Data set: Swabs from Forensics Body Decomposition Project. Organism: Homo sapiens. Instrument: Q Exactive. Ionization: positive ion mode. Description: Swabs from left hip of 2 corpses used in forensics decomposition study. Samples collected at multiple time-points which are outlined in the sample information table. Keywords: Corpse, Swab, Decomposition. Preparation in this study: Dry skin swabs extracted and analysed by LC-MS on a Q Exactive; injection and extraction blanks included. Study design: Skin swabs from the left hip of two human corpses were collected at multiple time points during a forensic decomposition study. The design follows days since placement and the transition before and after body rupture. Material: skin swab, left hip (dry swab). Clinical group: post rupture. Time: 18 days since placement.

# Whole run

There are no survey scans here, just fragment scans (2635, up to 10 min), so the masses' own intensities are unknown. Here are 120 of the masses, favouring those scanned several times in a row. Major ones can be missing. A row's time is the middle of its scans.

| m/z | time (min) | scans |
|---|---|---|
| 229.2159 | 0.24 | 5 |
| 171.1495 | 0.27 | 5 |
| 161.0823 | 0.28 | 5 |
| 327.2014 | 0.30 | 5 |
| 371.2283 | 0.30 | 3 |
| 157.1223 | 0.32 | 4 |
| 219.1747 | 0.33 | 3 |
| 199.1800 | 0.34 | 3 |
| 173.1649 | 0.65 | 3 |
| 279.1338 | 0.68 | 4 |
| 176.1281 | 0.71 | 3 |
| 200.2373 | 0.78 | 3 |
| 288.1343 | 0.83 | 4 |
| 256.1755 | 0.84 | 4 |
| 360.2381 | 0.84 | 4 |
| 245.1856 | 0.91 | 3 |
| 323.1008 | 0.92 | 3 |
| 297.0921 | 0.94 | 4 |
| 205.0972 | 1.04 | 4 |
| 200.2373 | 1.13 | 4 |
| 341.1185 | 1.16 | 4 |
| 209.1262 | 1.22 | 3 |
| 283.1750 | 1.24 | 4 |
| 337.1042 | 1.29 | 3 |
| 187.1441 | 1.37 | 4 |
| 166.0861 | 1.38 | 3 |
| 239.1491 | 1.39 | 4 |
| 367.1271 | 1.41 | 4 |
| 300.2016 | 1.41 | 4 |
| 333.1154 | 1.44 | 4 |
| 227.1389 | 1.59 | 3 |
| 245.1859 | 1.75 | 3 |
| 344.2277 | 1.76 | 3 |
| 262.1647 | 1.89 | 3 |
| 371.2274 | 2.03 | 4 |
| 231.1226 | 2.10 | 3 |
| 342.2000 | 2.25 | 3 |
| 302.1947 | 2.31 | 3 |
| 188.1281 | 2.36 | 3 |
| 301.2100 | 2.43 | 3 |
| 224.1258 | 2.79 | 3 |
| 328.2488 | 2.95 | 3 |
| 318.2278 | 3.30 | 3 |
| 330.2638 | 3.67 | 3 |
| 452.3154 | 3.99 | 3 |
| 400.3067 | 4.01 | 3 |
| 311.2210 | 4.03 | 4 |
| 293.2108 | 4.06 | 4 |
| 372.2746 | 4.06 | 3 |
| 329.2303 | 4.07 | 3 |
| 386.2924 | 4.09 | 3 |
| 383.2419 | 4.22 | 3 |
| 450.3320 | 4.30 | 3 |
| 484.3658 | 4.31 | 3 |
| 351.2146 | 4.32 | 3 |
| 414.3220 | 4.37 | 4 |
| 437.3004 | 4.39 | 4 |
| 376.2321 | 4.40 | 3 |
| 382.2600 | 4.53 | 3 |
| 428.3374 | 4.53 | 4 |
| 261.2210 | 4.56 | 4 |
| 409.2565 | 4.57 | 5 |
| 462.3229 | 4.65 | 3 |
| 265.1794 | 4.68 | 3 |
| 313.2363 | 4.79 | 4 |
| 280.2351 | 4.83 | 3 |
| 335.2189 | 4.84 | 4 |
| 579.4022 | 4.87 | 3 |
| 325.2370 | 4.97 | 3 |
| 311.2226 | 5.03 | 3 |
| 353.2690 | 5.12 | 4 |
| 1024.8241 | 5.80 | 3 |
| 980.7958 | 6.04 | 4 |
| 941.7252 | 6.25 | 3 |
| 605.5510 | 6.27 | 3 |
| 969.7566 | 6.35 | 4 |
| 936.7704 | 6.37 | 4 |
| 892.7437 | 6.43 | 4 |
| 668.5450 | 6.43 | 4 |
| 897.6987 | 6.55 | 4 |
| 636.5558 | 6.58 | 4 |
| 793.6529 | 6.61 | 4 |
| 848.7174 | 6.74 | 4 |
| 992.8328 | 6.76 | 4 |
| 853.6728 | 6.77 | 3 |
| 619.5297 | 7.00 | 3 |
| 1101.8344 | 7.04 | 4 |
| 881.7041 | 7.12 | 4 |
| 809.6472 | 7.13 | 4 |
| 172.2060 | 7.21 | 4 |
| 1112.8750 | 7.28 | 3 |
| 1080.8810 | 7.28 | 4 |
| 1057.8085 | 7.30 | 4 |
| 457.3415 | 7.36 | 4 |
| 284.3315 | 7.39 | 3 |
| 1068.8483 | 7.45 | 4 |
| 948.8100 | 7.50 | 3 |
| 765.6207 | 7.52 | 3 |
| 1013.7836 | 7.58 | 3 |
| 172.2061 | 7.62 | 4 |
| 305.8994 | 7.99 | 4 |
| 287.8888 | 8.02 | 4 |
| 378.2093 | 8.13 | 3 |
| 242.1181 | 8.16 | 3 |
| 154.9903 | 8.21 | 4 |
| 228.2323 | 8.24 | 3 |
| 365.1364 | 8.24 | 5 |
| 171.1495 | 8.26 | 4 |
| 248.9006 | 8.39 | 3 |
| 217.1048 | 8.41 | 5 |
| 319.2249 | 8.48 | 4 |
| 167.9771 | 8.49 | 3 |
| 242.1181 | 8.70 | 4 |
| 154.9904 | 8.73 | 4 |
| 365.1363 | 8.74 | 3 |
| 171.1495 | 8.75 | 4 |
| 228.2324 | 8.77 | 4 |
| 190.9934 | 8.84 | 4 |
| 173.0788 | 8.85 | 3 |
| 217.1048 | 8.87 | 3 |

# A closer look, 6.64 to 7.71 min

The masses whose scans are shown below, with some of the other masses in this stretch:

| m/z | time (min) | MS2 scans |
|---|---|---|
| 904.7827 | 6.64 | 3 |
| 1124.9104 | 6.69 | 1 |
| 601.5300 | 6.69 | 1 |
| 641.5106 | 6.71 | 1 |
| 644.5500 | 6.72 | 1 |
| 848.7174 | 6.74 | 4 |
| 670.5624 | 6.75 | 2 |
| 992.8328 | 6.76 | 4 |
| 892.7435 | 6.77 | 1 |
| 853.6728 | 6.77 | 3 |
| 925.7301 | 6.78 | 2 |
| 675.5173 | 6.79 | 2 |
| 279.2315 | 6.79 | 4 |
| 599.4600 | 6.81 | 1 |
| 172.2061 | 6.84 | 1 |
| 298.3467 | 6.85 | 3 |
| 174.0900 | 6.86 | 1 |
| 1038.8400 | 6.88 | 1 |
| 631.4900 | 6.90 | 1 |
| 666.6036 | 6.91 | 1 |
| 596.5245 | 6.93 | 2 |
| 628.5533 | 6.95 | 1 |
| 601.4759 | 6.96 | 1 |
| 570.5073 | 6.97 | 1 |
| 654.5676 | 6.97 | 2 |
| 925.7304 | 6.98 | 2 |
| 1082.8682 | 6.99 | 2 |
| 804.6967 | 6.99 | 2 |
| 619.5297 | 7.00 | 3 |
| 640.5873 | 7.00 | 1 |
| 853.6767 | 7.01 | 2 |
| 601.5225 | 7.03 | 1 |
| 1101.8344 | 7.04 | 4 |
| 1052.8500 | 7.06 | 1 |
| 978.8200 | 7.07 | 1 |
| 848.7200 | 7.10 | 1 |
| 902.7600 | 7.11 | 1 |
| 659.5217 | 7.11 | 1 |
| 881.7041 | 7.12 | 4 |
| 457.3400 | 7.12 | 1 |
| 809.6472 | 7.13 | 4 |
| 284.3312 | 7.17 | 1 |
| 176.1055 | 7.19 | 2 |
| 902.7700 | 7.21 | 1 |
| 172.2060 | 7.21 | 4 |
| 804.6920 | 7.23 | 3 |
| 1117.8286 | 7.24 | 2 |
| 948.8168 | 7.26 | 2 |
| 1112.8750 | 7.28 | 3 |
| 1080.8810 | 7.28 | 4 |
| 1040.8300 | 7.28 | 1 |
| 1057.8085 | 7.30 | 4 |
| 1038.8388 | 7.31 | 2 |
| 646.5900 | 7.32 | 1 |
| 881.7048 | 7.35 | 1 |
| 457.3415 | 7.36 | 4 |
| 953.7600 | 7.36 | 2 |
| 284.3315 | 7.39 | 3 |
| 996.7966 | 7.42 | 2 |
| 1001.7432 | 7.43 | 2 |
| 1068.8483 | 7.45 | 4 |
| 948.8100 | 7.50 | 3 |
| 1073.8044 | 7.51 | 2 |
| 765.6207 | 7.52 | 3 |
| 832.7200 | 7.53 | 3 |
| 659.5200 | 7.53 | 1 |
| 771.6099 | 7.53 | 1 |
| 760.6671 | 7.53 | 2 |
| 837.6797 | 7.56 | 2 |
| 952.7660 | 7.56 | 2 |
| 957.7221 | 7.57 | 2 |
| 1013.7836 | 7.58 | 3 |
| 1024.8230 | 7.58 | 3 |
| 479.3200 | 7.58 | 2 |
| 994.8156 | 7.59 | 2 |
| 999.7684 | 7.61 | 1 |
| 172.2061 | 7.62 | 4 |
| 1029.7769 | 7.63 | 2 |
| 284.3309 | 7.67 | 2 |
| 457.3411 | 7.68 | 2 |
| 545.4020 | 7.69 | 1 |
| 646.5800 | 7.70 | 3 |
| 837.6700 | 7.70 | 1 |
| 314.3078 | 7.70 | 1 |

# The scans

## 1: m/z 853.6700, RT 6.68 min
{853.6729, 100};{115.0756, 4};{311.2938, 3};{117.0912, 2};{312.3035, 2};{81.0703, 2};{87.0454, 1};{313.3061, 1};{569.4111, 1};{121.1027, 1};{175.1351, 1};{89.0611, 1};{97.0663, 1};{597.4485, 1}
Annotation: Best ion formula, uncertain: C48H94NaO10+. A better scan would help confirm this.

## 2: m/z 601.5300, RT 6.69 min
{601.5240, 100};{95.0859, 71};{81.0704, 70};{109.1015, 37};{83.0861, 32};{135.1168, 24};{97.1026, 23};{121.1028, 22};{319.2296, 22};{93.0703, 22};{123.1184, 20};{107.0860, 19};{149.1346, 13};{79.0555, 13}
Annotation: Ranked ion formulas (unconfirmed): C38H69N2O3+, score 0.62; C36H74O4P+, score 0.37. Top candidate: [M+H]+ of C38H68N2O3. Assuming C38H69N2O3+: assigned product ions: 135.1168 C10H15+, 109.1015 C8H13+, 107.0860 C8H11+, 95.0859 C7H11+, 93.0703 C7H9+, 83.0861 C6H11+, 81.0704 C6H9+. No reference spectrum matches.

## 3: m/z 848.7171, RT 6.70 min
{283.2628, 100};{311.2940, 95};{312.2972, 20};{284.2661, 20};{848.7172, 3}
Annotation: [M+NH4]+ of C48H94O10; probably CCCCCCCCCCCCCCCCCC(=O)OCCOCCOCCOCCOCCOCCOCCOC(=O)CCCCCCCCCCCCCCC or a near isomer. (p = 0.75).
Peak assignments:
  848.7172 C48H98NO10+ precursor
  311.2940 C20H39O2+
  283.2628 C18H35O2+

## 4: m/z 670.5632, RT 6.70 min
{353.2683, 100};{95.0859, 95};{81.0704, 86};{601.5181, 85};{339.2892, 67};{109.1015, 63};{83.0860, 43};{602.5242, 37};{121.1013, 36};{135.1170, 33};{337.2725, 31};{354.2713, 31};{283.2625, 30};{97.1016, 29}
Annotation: Best ion formula, uncertain: C39H76NO7+.
Peak assignments:
  353.2683 C21H37O4+
  339.2892 C21H39O3+
  283.2625 C18H35O2+
  135.1170 C10H15+
  109.1015 C8H13+
  97.1016 C7H13+
  95.0859 C7H11+
  83.0860 C6H11+
  81.0704 C6H9+

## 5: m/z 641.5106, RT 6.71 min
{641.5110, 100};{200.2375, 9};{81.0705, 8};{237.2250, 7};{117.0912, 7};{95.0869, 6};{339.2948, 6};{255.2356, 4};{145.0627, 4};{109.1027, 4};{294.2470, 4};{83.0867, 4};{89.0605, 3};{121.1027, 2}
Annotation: The ion is C39H70NaO5+. This ion alone may not settle the call.

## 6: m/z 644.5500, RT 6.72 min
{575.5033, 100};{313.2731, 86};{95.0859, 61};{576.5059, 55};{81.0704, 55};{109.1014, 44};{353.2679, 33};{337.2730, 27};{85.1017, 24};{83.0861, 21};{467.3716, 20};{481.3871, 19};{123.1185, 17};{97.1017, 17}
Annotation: Fragments with one fitting formula: 109.1014 C8H13+, 97.1017 C7H13+, 95.0859 C7H11+, 85.1017 C6H13+, 83.0861 C6H11+, 81.0704 C6H9+. Formula: undetermined. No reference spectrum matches.

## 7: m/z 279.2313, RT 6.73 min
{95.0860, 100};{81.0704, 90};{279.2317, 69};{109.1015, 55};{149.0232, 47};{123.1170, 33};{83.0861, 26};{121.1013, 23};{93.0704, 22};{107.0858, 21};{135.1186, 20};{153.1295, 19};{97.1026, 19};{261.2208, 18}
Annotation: The ion is C18H31O2+. (p = 1.00).
Peak assignments:
  279.2317 C18H31O2+ precursor
  261.2208 C18H29O+ (H2O lost)
  123.1170 C9H15+
  109.1015 C8H13+
  107.0858 C8H11+
  95.0860 C7H11+
  93.0704 C7H9+
  83.0861 C6H11+
  81.0704 C6H9+

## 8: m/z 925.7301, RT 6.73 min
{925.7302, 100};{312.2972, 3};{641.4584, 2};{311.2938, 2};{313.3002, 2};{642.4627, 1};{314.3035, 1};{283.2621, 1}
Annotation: Best ion formula, uncertain: C52H102NaO11+.

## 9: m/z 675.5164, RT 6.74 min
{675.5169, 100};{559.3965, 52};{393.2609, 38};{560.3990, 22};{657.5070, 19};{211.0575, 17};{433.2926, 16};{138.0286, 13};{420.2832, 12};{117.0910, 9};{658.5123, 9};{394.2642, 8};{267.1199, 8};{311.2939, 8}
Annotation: Best ion formula, uncertain: C39H72NaO7+.
Peak assignments:
  675.5169 C39H72NaO7+ precursor
  657.5070 C39H70NaO6+ (H2O lost)
  559.3965 C32H56NaO6+
  433.2926 C24H42NaO5+
  393.2609 C21H38NaO5+
  311.2939 C20H39O2+
  267.1199 C12H20NaO5+
  211.0575 C8H12NaO5+
  117.0910 C6H13O2+

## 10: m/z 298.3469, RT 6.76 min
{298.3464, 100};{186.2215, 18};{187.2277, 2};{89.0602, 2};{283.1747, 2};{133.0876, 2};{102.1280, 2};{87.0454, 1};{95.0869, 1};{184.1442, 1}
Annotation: Best ion formula, uncertain: C20H44N+. (p = 0.66).
Peak assignments:
  298.3464 C20H44N+ precursor
  186.2215 C12H28N+
  102.1280 C6H16N+

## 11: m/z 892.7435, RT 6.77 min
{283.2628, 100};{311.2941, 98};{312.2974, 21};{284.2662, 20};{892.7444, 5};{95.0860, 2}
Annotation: [M+NH4]+ of C50H98O11; probably CCCCCCCCCCCCCCCCCC(=O)OCCOCCOCCOCCOCCOCCOCCOCCOC(=O)CCCCCCCCCCCCCCC or a near isomer. (p = 0.75).
Peak assignments:
  892.7444 C50H102NO11+ precursor
  311.2941 C20H39O2+
  283.2628 C18H35O2+

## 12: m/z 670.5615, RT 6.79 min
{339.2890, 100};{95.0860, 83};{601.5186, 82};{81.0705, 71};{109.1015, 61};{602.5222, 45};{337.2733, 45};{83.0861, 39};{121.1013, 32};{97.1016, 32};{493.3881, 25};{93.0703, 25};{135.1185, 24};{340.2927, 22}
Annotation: Best ion formula, uncertain: C39H76NO7+.
Peak assignments:
  339.2890 C21H39O3+
  337.2733 C21H37O3+
  109.1015 C8H13+
  97.1016 C7H13+
  95.0860 C7H11+
  93.0703 C7H9+
  83.0861 C6H11+
  81.0705 C6H9+

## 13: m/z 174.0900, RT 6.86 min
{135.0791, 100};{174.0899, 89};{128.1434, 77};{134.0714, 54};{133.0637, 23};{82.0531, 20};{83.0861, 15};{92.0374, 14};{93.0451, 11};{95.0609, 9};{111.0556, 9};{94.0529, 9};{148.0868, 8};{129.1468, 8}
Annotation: Fragments with one fitting formula: 134.0714 C7H8N3+, 95.0609 C5H7N2+, 83.0861 C6H11+. Formula: undetermined. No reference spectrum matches.

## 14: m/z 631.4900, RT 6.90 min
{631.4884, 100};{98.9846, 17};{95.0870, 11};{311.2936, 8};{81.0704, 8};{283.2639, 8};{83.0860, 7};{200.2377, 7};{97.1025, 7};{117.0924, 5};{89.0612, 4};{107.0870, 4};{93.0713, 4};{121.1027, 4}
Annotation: Fragments with one fitting formula: 83.0860 C6H11+, 81.0704 C6H9+. Formula: undetermined. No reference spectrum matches.

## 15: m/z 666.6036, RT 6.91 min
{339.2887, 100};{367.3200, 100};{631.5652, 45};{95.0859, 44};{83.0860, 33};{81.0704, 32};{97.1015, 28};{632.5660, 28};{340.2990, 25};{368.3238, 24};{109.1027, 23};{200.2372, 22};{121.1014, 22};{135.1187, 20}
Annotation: The ion is C41H80NO5+. (p = 1.00). Likely class: Glycerolipids.
Peak assignments:
  631.5652 C41H75O4+ (H2O + NH3 lost)
  367.3200 C23H43O3+
  340.2990 C24H38N+
  339.2887 C21H39O3+
  200.2372 C13H30N+
  97.1015 C7H13+
  95.0859 C7H11+
  83.0860 C6H11+
  81.0704 C6H9+

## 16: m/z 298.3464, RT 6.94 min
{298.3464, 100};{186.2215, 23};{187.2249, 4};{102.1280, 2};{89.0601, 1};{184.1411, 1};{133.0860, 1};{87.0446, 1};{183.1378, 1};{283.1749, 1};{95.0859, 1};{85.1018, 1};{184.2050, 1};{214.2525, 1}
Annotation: The ion is C20H44N+. (p = 0.97).
Peak assignments:
  298.3464 C20H44N+ precursor
  186.2215 C12H28N+
  102.1280 C6H16N+

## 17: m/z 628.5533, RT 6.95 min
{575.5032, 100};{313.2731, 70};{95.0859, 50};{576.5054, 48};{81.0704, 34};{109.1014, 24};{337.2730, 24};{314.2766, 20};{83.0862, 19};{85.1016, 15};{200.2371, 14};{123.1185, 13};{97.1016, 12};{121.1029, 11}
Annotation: Fragments with one fitting formula: 109.1014 C8H13+, 97.1016 C7H13+, 95.0859 C7H11+, 85.1016 C6H13+, 83.0862 C6H11+, 81.0704 C6H9+. Formula: undetermined. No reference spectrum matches.

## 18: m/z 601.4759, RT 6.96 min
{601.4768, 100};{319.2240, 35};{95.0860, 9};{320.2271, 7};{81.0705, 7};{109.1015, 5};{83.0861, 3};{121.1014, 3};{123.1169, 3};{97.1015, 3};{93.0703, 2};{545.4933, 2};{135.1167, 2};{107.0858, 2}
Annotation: Fragments with one fitting formula: 135.1167 C10H15+, 123.1169 C9H15+, 109.1015 C8H13+, 97.1015 C7H13+, 95.0860 C7H11+, 93.0703 C7H9+, 83.0861 C6H11+, 81.0705 C6H9+. Formula: undetermined. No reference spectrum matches.

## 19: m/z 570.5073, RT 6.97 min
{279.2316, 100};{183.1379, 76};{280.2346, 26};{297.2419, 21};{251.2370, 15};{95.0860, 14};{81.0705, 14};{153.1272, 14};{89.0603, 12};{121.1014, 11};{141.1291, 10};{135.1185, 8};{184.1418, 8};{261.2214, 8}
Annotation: Likely formula C34H64O5 ([M+NH4]+, ion C34H68NO5+). (p = 0.87).
Peak assignments:
  297.2419 C18H33O3+
  279.2316 C18H31O2+
  261.2214 C18H29O+
  251.2370 C17H31O+
  183.1379 C11H19O2+
  153.1272 C10H17O+
  95.0860 C7H11+
  81.0705 C6H9+

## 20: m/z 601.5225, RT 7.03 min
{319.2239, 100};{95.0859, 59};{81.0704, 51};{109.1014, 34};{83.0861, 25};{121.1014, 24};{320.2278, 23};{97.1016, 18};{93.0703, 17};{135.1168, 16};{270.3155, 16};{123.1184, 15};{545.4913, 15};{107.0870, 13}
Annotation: Fragments with one fitting formula: 135.1168 C10H15+, 109.1014 C8H13+, 97.1016 C7H13+, 95.0859 C7H11+, 93.0703 C7H9+, 83.0861 C6H11+, 81.0704 C6H9+. Formula: undetermined. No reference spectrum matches.

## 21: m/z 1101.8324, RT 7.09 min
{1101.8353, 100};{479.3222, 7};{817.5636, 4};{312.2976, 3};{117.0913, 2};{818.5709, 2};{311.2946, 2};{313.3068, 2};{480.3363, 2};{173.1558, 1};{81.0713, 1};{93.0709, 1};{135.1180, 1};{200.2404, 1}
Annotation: Fragments with one fitting formula: 117.0913 C6H13O2+. Formula: undetermined. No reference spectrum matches.

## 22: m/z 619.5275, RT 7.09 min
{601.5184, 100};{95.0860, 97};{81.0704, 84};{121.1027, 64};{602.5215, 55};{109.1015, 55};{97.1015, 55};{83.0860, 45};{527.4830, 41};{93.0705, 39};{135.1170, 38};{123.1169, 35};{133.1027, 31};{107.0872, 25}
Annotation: Best ion formula, uncertain: C39H71O5+.
Peak assignments:
  601.5184 C39H69O4+ (H2O lost)
  527.4830 C36H63O2+ (C3H8O3 lost)
  135.1170 C10H15+
  123.1169 C9H15+
  109.1015 C8H13+
  97.1015 C7H13+
  95.0860 C7H11+
  93.0705 C7H9+
  83.0860 C6H11+
  81.0704 C6H9+

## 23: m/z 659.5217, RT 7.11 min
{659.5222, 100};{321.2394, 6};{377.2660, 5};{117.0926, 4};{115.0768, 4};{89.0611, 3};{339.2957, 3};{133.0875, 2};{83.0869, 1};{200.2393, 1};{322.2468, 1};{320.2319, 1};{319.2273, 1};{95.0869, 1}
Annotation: Best ion formula, uncertain: C39H72NaO6+.

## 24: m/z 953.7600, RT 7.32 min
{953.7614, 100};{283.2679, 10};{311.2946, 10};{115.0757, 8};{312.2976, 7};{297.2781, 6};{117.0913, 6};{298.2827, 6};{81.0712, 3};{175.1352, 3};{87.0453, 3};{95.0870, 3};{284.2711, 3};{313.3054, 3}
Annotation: Fragments with one fitting formula: 117.0913 C6H13O2+, 115.0757 C6H11O2+. Formula: undetermined. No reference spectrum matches.

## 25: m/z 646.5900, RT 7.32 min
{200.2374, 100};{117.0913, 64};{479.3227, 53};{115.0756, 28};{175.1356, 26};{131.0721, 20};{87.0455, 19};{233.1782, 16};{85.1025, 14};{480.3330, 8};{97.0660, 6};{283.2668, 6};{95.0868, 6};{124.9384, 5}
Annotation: Fragments with one fitting formula: 117.0913 C6H13O2+, 115.0756 C6H11O2+. Formula: undetermined. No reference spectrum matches.

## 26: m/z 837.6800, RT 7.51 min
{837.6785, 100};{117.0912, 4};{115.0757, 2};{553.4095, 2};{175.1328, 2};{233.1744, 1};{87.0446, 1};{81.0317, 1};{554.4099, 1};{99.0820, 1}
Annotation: Fragments with one fitting formula: 117.0912 C6H13O2+, 115.0757 C6H11O2+, 87.0446 C4H7O2+. Formula: undetermined. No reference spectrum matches.

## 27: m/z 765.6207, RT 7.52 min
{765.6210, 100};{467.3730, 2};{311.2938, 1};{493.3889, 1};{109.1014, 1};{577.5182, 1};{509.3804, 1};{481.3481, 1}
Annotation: [M+Na]+ of C44H86O8; probably CCCCCCCCCCCCCCCCCC(=O)OCCOCCOCCOCCOCCOC(=O)CCCCCCCCCCCCCCC or a near isomer. (p = 0.73). Likely class: Glycerolipids. This ion alone may not settle the call.
Peak assignments:
  765.6210 C44H86NaO8+ precursor
  509.3804 C28H54NaO6+
  493.3889 C28H54NaO5+
  311.2938 C20H39O2+
  109.1014 C8H13+

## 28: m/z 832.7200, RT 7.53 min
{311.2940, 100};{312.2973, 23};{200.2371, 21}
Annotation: Best ion formula, uncertain: C48H98NO9+. (p = 0.52).
Peak assignments:
  311.2940 C20H39O2+
  200.2371 C13H30N+

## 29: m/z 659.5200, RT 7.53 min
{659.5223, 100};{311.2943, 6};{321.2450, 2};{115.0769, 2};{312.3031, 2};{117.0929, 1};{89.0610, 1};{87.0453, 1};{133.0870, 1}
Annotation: Best ion formula, uncertain: C39H72NaO6+.
Peak assignments:
  659.5223 C39H72NaO6+ precursor
  311.2943 C20H39O2+

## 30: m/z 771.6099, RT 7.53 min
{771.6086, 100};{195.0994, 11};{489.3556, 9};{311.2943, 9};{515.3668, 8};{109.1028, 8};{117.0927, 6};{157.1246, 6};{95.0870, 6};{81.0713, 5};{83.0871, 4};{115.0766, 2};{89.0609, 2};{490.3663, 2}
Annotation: Formula: undetermined. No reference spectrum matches.

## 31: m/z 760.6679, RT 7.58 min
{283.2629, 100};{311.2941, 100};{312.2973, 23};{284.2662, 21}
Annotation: Appears at about the same time as scan 27, and the two masses fit one molecule, C44H86O8, as [M+Na]+ there and [M+NH4]+ here. [M+NH4]+ of C44H86O8; probably CCCCCCCCCCCCCCCCCC(=O)OCCOCCOCCOCCOCCOC(=O)CCCCCCCCCCCCCCC or a near isomer. (p = 0.78).
Peak assignments:
  311.2941 C20H39O2+
  283.2629 C18H35O2+

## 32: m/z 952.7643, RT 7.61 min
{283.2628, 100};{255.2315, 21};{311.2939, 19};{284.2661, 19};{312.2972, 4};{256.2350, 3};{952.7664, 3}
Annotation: Likely formula C52H102O13 ([M+NH4]+, ion C52H106NO13+). (p = 0.80).
Peak assignments:
  952.7664 C52H106NO13+ precursor
  311.2939 C20H39O2+
  283.2628 C18H35O2+
  255.2315 C16H31O2+
Ranked candidates for C52H102O13 [M+NH4]+:
  CCCCCCCCCCCCCCCC(=O)OCCOCCOCCOCCOCCOCCOCCOCCOCCOCCOC(=O)CCCCCCCCCCCCCCC (0.45)
  CCCCCCCCCCCCCCCCCC(=O)OCCOCCOCCOCCOCCOCCOCCOCCOCCOCCOC(=O)CCCCCCCCCCCCC (in silico) (0.06)
  not listed (0.49)

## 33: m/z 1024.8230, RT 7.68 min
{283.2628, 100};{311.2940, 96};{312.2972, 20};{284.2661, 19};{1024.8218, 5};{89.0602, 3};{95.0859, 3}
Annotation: Best ion formula, uncertain: C56H114NO14+. (p = 0.61).
Peak assignments:
  1024.8218 C56H114NO14+ precursor
  311.2940 C20H39O2+
  283.2628 C18H35O2+
Ranked candidates for C56H110O14 [M+NH4]+:
  CCCCCCCCCCCCCCCCCC(=O)OCCOCCOCCOCCOCCOCCOCCOCCOCCOCCOCCOC(=O)CCCCCCCCCCCCCCC (0.53)
  not listed (0.47)

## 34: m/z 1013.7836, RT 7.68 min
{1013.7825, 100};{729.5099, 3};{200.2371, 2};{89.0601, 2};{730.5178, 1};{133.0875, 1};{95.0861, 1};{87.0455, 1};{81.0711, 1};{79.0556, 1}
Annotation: Fragments with one fitting formula: 95.0861 C7H11+, 89.0601 C4H9O2+. Formula: undetermined. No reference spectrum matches.

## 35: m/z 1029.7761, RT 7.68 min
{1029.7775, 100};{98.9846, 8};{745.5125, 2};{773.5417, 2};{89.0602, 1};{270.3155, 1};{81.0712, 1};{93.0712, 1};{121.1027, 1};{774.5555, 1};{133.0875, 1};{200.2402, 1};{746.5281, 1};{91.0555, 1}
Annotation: Tentatively CCCCCCCCCCCCCCCCCC(=O)OCCOCCOCCOCCOCCOCCOCCOCCOCCOCCOCCOC(=O)CCCCCCCCCCCCCCC or a related isomer (C56H110O14, [M+Na]+). A better scan would help confirm this. (p = 0.62).
Peak assignments:
  1029.7775 C56H110NaO14+ precursor
  773.5417 C40H78NaO12+

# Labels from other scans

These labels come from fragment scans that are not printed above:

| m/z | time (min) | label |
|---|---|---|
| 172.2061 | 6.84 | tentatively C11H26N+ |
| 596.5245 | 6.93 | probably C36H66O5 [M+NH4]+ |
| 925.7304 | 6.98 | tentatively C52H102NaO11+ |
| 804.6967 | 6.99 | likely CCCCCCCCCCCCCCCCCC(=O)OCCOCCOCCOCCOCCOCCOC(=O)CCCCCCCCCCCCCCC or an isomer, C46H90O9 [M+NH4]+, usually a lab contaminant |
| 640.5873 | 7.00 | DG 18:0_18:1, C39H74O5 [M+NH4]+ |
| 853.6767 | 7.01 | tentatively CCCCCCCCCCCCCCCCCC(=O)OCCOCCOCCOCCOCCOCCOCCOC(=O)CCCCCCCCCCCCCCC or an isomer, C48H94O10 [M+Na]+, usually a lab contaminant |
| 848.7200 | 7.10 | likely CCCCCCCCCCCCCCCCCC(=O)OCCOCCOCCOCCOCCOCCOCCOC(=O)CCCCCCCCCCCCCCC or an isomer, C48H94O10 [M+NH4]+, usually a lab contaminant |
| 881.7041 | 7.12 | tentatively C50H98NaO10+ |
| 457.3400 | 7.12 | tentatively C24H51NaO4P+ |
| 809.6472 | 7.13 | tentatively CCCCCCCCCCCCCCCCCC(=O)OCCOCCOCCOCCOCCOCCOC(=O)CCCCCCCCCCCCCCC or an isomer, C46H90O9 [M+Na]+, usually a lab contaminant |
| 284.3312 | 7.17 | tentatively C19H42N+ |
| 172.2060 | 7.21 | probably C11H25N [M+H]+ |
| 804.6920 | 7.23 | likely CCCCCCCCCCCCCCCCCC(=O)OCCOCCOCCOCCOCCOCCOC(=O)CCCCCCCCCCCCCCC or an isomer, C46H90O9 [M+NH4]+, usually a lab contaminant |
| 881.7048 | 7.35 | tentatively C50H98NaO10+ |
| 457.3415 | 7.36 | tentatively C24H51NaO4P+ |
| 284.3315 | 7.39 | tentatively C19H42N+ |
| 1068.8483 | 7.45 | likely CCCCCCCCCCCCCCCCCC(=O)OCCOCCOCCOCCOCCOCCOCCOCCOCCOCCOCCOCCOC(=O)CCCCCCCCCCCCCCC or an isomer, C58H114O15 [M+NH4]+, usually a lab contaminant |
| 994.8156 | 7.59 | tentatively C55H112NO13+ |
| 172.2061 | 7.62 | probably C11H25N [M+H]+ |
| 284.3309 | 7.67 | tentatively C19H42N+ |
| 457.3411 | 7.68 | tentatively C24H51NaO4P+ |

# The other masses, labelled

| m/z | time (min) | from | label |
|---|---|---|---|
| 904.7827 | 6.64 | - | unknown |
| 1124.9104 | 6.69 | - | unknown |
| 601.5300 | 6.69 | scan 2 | unknown |
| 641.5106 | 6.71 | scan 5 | probably C39H70NaO5+ |
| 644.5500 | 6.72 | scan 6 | unknown |
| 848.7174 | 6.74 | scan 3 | likely CCCCCCCCCCCCCCCCCC(=O)OCCOCCOCCOCCOCCOCCOCCOC(=O)CCCCCCCCCCCCCCC or an isomer, C48H94O10 [M+NH4]+, usually a lab contaminant |
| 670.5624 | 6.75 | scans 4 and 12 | tentatively C39H76NO7+ |
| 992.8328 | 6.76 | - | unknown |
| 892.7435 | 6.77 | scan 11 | likely CCCCCCCCCCCCCCCCCC(=O)OCCOCCOCCOCCOCCOCCOCCOCCOC(=O)CCCCCCCCCCCCCCC or an isomer, C50H98O11 [M+NH4]+, usually a lab contaminant |
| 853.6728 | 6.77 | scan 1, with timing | probably [M+Na]+ of the molecule that gives 848.7174 (C48H94O10), usually a lab contaminant |
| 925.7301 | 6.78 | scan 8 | tentatively C52H102NaO11+ |
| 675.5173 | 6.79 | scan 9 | tentatively C39H72NaO7+ |
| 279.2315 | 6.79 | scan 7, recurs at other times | C18H31O2+ (perhaps background, or a peak's tail) |
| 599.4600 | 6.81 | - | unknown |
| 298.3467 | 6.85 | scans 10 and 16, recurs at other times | tentatively C20H44N+ (perhaps background, or a peak's tail) |
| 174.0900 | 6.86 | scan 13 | unknown |
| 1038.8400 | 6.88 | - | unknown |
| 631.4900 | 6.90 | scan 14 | unknown |
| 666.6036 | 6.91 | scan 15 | C41H80NO5+ |
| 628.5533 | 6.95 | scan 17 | unknown |
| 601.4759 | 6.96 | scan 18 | unknown |
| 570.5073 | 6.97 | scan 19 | probably C34H64O5 [M+NH4]+ |
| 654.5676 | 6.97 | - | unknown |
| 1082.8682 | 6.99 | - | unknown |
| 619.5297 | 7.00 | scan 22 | tentatively C39H71O5+ |
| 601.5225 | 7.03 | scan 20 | unknown |
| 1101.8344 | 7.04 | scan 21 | unknown |
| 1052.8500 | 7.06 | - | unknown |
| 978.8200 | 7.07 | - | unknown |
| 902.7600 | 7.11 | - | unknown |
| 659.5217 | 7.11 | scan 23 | tentatively C39H72NaO6+ |
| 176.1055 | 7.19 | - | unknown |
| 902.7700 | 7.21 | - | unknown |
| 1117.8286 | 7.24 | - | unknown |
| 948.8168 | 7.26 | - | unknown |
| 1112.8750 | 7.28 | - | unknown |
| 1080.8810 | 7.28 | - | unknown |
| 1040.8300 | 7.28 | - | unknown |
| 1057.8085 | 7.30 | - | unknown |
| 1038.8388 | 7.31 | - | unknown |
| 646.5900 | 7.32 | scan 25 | unknown |
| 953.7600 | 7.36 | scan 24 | unknown |
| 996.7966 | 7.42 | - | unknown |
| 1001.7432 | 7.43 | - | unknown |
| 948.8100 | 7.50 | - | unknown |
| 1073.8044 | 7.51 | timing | probably [M+Na]+ of the molecule that gives 1068.8483 (C58H114O15), usually a lab contaminant |
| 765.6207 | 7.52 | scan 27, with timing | probably [M+Na]+ of the molecule that gives 760.6671 (C44H86O8), usually a lab contaminant |
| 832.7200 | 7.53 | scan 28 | tentatively C48H98NO9+ |
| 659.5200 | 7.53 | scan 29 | tentatively C39H72NaO6+ |
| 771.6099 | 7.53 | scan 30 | unknown |
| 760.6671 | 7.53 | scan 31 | likely CCCCCCCCCCCCCCCCCC(=O)OCCOCCOCCOCCOCCOC(=O)CCCCCCCCCCCCCCC or an isomer, C44H86O8 [M+NH4]+, usually a lab contaminant |
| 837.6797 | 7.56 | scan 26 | unknown |
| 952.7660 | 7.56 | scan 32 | probably C52H102O13 [M+NH4]+ |
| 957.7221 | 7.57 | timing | probably [M+Na]+ of the molecule that gives 952.7660 (C52H102O13) |
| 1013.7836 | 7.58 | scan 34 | unknown |
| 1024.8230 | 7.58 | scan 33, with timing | probably [M+NH4]+ of the molecule that gives 1029.7769 (C56H110O14), usually a lab contaminant |
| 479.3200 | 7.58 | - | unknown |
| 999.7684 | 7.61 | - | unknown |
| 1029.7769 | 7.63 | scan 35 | tentatively CCCCCCCCCCCCCCCCCC(=O)OCCOCCOCCOCCOCCOCCOCCOCCOCCOCCOCCOC(=O)CCCCCCCCCCCCCCC or an isomer, C56H110O14 [M+Na]+, usually a lab contaminant |
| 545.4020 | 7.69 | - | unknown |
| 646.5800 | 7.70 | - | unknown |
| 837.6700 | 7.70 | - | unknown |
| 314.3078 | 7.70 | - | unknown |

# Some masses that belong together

- At 6.74 min, 2 masses probably come from one molecule, likely CCCCCCCCCCCCCCCCCC(=O)OCCOCCOCCOCCOCCOCCOCCOC(=O)CCCCCCCCCCCCCCC or an isomer (C48H94O10), usually a lab contaminant: 848.7174 [M+NH4]+ and 853.6728 [M+Na]+.
- At 7.45 min, 2 masses probably come from one molecule, likely CCCCCCCCCCCCCCCCCC(=O)OCCOCCOCCOCCOCCOCCOCCOCCOCCOCCOCCOCCOC(=O)CCCCCCCCCCCCCCC or an isomer (C58H114O15), usually a lab contaminant: 1068.8483 [M+NH4]+ and 1073.8044 [M+Na]+.
- At 7.53 min, 2 masses probably come from one molecule, likely CCCCCCCCCCCCCCCCCC(=O)OCCOCCOCCOCCOCCOC(=O)CCCCCCCCCCCCCCC or an isomer (C44H86O8), usually a lab contaminant: 760.6671 [M+NH4]+ and 765.6207 [M+Na]+.
- At 7.56 min, 2 masses probably come from one molecule, C52H102O13: 952.7660 [M+NH4]+ and 957.7221 [M+Na]+.
- At 7.63 min, 2 masses probably come from one molecule, tentatively CCCCCCCCCCCCCCCCCC(=O)OCCOCCOCCOCCOCCOCCOCCOCCOCCOCCOCCOC(=O)CCCCCCCCCCCCCCC or an isomer (C56H110O14), usually a lab contaminant: 1029.7769 [M+Na]+ and 1024.8230 [M+NH4]+.